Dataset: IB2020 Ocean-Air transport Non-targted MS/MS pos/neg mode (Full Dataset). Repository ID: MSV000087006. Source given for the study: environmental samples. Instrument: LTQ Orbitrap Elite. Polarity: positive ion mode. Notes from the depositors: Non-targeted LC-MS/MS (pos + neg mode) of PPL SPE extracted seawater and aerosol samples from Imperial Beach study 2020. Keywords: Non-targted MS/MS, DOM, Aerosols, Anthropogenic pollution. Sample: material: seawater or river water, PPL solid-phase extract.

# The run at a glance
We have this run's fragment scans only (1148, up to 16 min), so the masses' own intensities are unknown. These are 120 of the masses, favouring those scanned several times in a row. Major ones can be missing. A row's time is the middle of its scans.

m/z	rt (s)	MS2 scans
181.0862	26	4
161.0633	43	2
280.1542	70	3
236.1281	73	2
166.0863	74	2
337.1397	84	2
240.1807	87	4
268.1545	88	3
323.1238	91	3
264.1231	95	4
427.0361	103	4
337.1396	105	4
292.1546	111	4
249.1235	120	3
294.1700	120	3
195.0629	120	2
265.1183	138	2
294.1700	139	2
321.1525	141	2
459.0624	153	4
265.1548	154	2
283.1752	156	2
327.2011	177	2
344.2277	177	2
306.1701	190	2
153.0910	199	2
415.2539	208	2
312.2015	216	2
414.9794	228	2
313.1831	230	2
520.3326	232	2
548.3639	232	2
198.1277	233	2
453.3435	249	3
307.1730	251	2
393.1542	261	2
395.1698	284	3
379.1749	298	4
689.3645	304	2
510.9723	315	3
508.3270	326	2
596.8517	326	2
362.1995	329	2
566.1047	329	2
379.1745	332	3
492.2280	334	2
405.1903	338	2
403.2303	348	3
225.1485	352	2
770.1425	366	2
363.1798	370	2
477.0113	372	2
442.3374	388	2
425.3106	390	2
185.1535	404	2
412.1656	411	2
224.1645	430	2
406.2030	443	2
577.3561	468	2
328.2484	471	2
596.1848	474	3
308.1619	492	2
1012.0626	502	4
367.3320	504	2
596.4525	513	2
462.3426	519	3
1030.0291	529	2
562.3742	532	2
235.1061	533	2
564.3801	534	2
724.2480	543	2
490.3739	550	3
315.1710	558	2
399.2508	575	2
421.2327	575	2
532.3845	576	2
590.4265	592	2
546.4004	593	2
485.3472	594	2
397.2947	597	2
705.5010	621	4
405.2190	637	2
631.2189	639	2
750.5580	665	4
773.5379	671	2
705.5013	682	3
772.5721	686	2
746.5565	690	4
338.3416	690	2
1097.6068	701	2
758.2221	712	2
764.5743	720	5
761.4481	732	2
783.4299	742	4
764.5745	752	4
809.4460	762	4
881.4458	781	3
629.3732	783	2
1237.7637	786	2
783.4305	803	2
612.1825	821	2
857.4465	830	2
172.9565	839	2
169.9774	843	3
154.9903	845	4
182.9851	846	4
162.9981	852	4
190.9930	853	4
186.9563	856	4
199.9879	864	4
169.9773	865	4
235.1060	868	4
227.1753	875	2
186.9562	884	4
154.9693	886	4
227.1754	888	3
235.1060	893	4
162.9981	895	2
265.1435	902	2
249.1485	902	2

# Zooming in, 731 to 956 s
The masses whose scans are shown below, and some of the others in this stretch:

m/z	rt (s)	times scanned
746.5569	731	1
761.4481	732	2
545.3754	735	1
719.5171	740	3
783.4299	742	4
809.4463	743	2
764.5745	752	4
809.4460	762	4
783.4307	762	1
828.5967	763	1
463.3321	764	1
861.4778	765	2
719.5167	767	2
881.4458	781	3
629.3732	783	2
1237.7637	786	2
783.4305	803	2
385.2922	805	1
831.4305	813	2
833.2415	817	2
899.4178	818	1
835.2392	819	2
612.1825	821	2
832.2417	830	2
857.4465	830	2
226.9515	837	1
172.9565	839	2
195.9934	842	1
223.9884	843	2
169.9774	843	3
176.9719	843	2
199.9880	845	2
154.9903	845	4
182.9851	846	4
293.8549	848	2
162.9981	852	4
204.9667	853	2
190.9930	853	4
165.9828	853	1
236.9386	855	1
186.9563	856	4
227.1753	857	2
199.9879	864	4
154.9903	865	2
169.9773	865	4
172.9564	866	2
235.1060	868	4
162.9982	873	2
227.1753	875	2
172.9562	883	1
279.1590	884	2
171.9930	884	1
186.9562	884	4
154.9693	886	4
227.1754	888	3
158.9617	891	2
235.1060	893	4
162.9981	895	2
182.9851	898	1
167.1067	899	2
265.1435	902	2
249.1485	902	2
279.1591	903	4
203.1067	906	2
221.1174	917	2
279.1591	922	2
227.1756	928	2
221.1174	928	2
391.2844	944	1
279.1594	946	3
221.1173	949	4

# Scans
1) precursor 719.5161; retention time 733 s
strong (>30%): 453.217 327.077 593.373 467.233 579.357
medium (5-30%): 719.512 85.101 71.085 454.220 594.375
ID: Likely formula C46H71O4P ([M+H]+, ion C46H72O4P+).
Peaks:
71.085 = C5H11+
85.101 = C6H13+
327.077 = C18H16O4P+
453.217 = C27H34O4P+
467.233 = C28H36O4P+
579.357 = C36H52O4P+
593.373 = C37H54O4P+
719.512 = C46H72O4P+ precursor

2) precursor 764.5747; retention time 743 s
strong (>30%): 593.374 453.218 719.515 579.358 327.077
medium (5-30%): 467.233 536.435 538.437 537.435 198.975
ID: Losses from the precursor: C2H7N to 719.515. No confident formula. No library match.

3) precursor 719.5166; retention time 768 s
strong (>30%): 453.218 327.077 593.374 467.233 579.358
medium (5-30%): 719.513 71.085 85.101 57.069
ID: Likely formula C46H71O4P ([M+H]+, ion C46H72O4P+).
Peaks:
57.069 = C4H9+
71.085 = C5H11+
85.101 = C6H13+
327.077 = C18H16O4P+
453.218 = C27H34O4P+
467.233 = C28H36O4P+
579.358 = C36H52O4P+
593.374 = C37H54O4P+
719.513 = C46H72O4P+ precursor

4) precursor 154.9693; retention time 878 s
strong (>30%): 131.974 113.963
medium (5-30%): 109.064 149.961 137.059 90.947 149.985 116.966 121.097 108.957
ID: Reads as inorganic or metal-containing ion.

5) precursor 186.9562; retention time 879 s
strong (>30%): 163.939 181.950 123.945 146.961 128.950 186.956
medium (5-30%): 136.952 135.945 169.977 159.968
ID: Reads as inorganic or metal-containing ion.

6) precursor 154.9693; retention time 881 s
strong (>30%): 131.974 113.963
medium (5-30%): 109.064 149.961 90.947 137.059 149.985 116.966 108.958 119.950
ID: Reads as inorganic or metal-containing ion.

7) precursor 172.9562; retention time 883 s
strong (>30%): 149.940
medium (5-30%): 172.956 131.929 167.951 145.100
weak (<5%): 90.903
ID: Reads as inorganic or metal-containing ion.

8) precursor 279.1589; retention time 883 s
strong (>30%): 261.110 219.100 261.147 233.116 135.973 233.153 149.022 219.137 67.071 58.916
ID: The ion is C16H23O4+.

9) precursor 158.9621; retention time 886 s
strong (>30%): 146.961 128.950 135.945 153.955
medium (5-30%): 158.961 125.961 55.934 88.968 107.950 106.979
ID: Reads as salt cluster ion.

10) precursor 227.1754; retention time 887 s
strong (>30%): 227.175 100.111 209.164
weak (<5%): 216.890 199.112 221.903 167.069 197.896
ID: Tentatively 1,8-diazacyclotetradecane-2,7-dione, O=C1CCCCC(=O)NCCCCCCN1 (C12H22N2O2, [M+H]+).
Chance of each structure for C12H22N2O2 [M+H]+:
1,8-diazacyclotetradecane-2,7-dione, O=C1CCCCC(=O)NCCCCCCN1: 62%
other: 38%
Peaks:
100.111 = C6H14N+
209.164 = C12H21N2O+ loss of H2O
227.175 = C12H23N2O2+ precursor

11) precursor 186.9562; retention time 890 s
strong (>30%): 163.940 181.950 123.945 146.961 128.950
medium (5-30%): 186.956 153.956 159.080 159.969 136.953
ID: Reads as inorganic or metal-containing ion.

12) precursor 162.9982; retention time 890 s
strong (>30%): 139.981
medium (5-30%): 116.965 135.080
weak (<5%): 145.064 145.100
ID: Reads as inorganic or metal-containing ion.

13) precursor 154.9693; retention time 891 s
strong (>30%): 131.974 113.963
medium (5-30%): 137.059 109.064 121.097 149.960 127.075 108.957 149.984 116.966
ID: Reads as inorganic or metal-containing ion.

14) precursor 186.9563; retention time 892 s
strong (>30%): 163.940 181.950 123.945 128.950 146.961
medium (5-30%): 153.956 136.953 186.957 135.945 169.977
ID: Reads as inorganic or metal-containing ion.

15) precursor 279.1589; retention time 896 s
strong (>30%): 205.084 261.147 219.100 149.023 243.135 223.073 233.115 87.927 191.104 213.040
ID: Best ion formula, uncertain: C16H23O4+.

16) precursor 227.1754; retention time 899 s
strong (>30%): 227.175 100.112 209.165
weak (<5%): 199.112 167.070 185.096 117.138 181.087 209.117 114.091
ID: The ion is C12H23N2O2+. This scan alone may not settle the call.
Peaks:
100.112 = C6H14N+
117.138 = C6H17N2+
209.165 = C12H21N2O+ loss of H2O
227.175 = C12H23N2O2+ precursor

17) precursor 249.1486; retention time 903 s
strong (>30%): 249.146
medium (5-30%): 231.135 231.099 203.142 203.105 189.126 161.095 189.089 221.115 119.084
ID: The ion is C15H21O3+.
Chance of each structure for C15H20O3 [M+H]+:
parthenolide, C=C1C(=O)OC2C1CCC(C)=CCCC1(C)OC21: 20%
C=C1C(=O)OC2C=C(C)CCC3OC3(C)CCC12: 4%
other: 76%
Peaks:
119.084 = C9H11+
161.095 = C11H13O+ loss of C4H8O2
189.126 = C13H17O+ loss of C2H4O2
203.142 = C14H19O+ loss of CH2O2
221.115 = C13H17O3+ loss of C2H4
249.146 = C15H21O3+ precursor

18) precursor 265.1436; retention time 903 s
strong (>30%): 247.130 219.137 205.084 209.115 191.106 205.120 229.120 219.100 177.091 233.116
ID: The ion is C15H21O4+.
Peaks:
177.091 = C11H13O2+ loss of C4H8O2
191.106 = C12H15O2+ loss of C3H6O2
205.084 = C12H13O3+ loss of C3H8O
209.115 = C12H17O3+ loss of C3H4O
219.100 = C13H15O3+ loss of C2H6O
219.137 = C14H19O2+ loss of CH2O2
233.116 = C14H17O3+ loss of CH4O

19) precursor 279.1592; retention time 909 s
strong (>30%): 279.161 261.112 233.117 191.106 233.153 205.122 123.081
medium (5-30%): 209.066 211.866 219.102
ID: The ion is C16H23O4+.

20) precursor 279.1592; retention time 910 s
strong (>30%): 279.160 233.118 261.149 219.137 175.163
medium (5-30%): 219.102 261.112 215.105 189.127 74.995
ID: Best ion formula, uncertain: C16H23O4+.

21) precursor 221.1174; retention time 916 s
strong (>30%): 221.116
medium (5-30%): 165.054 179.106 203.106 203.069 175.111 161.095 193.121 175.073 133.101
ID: Likely formula C13H16O3 ([M+H]+, ion C13H17O3+).
Peaks:
133.101 = C10H13+ loss of C3H4O3
161.095 = C11H13O+ loss of C2H4O2
165.054 = C9H9O3+ loss of C4H8
175.111 = C12H15O+ loss of CH2O2
179.106 = C11H15O2+ loss of C2H2O
193.121 = C12H17O2+ loss of CO
203.106 = C13H15O2+ loss of H2O
221.116 = C13H17O3+ precursor

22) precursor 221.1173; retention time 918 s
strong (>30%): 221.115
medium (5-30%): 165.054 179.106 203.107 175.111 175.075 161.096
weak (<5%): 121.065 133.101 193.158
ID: Likely formula C13H16O3 ([M+H]+, ion C13H17O3+).
Peaks:
121.065 = C8H9O+
133.101 = C10H13+ loss of C3H4O3
161.096 = C11H13O+ loss of C2H4O2
165.054 = C9H9O3+ loss of C4H8
175.075 = C11H11O2+ loss of C2H6O
175.111 = C12H15O+ loss of CH2O2
179.106 = C11H15O2+ loss of C2H2O
221.115 = C13H17O3+ precursor

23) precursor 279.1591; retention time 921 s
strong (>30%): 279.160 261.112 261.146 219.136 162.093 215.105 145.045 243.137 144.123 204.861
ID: Best ion formula, uncertain: C16H23O4+.

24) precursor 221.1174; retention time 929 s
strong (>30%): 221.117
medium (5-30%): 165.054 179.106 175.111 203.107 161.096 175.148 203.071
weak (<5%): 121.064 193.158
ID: Likely formula C13H16O3 ([M+H]+, ion C13H17O3+).
Peaks:
121.064 = C8H9O+
161.096 = C11H13O+ loss of C2H4O2
165.054 = C9H9O3+ loss of C4H8
175.111 = C12H15O+ loss of CH2O2
179.106 = C11H15O2+ loss of C2H2O
221.117 = C13H17O3+ precursor

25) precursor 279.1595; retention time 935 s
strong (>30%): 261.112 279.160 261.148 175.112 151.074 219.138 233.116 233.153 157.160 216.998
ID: Best ion formula, uncertain: C16H23O4+.

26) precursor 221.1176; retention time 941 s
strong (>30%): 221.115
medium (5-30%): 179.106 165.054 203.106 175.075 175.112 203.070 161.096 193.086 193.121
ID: Likely formula C13H16O3 ([M+H]+, ion C13H17O3+).
Peaks:
161.096 = C11H13O+ loss of C2H4O2
165.054 = C9H9O3+ loss of C4H8
175.075 = C11H11O2+ loss of C2H6O
175.112 = C12H15O+ loss of CH2O2
179.106 = C11H15O2+ loss of C2H2O
193.086 = C11H13O3+ loss of C2H4
193.121 = C12H17O2+ loss of CO
203.106 = C13H15O2+ loss of H2O
221.115 = C13H17O3+ precursor

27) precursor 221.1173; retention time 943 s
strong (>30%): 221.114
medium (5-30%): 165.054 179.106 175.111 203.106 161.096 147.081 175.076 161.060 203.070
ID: Losses from the precursor: H2O to 203.106, C2H2O to 179.106, CH2O2 to 175.111, C4H8 to 165.054. Formula candidates: C13H17O3+, score 0.89. If C13H17O3+: assigned ions: 203.106 C13H15O2+, 179.106 C11H15O2+, 175.111 C12H15O+, 175.076 C11H11O2+, 165.054 C9H9O3+, 161.096 C11H13O+, 161.060 C10H9O2+, 147.081 C10H11O+. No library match.

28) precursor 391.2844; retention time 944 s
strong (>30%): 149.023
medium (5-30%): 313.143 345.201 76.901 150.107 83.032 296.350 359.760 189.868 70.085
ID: Likely formula C24H38O4 ([M+H]+, ion C24H39O4+). Likely class: Benzene and substituted derivatives.
Chance of each structure for C24H38O4 [M+H]+:
Diisooctyl phthalate, CC(C)CCCCCOC(=O)c1ccccc1C(=O)OCCCCCC(C)C: 6%
Dioctyl Phthalate, CCCCCCCCOC(=O)c1ccccc1C(=O)OCCCCCCCC: 5%
Di-n-2-propylpentylphthalate, CCCC(CCC)COC(=O)c1ccccc1C(=O)OCC(CCC)CCC: 5%
other: 84%
Peaks:
149.023 = C8H5O3+

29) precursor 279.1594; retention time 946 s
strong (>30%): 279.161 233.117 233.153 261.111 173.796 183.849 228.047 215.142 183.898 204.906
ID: The ion is C16H23O4+.

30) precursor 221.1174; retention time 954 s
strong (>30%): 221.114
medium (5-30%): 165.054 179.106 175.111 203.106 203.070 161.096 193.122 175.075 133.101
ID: Losses from the precursor: H2O to 203.106, C2H2O to 179.106, CH2O2 to 175.111, C4H8 to 165.054. Formula candidates: C13H17O3+, score 0.95. If C13H17O3+: assigned product ions: 203.106 C13H15O2+, 193.122 C12H17O2+, 179.106 C11H15O2+, 175.111 C12H15O+, 175.075 C11H11O2+, 165.054 C9H9O3+, 161.096 C11H13O+, 133.101 C10H13+. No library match.

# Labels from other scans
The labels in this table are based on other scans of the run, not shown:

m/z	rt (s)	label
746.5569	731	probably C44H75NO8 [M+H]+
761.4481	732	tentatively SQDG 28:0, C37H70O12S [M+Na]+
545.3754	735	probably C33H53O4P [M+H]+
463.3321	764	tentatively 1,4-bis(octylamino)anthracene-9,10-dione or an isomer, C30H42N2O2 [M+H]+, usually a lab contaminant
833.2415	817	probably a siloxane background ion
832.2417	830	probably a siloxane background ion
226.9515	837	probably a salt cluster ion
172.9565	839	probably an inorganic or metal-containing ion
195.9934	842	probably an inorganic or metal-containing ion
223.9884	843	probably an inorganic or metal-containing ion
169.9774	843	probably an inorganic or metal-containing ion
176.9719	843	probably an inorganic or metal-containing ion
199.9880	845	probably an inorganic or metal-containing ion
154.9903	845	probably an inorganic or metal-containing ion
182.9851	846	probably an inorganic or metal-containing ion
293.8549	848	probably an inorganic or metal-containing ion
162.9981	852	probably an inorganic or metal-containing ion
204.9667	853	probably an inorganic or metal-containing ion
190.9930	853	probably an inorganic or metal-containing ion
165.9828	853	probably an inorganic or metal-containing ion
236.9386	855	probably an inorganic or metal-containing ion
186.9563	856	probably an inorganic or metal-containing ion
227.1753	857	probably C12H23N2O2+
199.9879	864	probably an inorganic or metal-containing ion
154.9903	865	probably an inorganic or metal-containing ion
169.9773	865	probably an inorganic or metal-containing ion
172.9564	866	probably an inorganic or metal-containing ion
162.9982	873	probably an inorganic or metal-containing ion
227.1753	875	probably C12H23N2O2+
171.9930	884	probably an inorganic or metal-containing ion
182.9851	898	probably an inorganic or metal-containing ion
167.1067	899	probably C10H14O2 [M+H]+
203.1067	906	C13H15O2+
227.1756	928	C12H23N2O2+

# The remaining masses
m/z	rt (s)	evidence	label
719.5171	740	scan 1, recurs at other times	probably C46H71O4P [M+H]+ (perhaps background, or a peak's tail)
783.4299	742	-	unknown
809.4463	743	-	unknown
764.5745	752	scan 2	unknown
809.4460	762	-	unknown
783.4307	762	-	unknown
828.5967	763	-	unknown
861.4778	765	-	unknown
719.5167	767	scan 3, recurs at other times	probably C46H71O4P [M+H]+ (perhaps background, or a peak's tail)
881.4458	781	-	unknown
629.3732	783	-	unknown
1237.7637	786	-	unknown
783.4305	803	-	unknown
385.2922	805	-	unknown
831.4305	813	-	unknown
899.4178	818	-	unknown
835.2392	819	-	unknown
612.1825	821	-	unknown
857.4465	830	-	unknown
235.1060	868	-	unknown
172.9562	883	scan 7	probably an inorganic or metal-containing ion
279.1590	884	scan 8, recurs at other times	probably C16H23O4+ (perhaps background, or a peak's tail)
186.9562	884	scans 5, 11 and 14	probably an inorganic or metal-containing ion
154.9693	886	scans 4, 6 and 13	probably an inorganic or metal-containing ion
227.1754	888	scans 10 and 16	tentatively 1,8-diazacyclotetradecane-2,7-dione, C12H22N2O2 [M+H]+, usually a lab contaminant
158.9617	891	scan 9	probably a salt cluster ion
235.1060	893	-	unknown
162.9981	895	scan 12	probably an inorganic or metal-containing ion
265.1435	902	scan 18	C15H21O4+
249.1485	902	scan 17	C15H21O3+
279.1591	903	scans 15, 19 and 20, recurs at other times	tentatively C16H23O4+ (perhaps background, or a peak's tail)
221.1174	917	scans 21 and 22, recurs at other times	probably C13H16O3 [M+H]+ (perhaps background, or a peak's tail)
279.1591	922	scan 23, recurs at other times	tentatively C16H23O4+ (perhaps background, or a peak's tail)
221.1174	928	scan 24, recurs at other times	probably C13H16O3 [M+H]+ (perhaps background, or a peak's tail)
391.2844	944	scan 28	probably C24H38O4 [M+H]+
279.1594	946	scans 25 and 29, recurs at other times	tentatively C16H23O4+ (perhaps background, or a peak's tail)
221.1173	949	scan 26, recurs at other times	probably C13H16O3 [M+H]+ (perhaps background, or a peak's tail)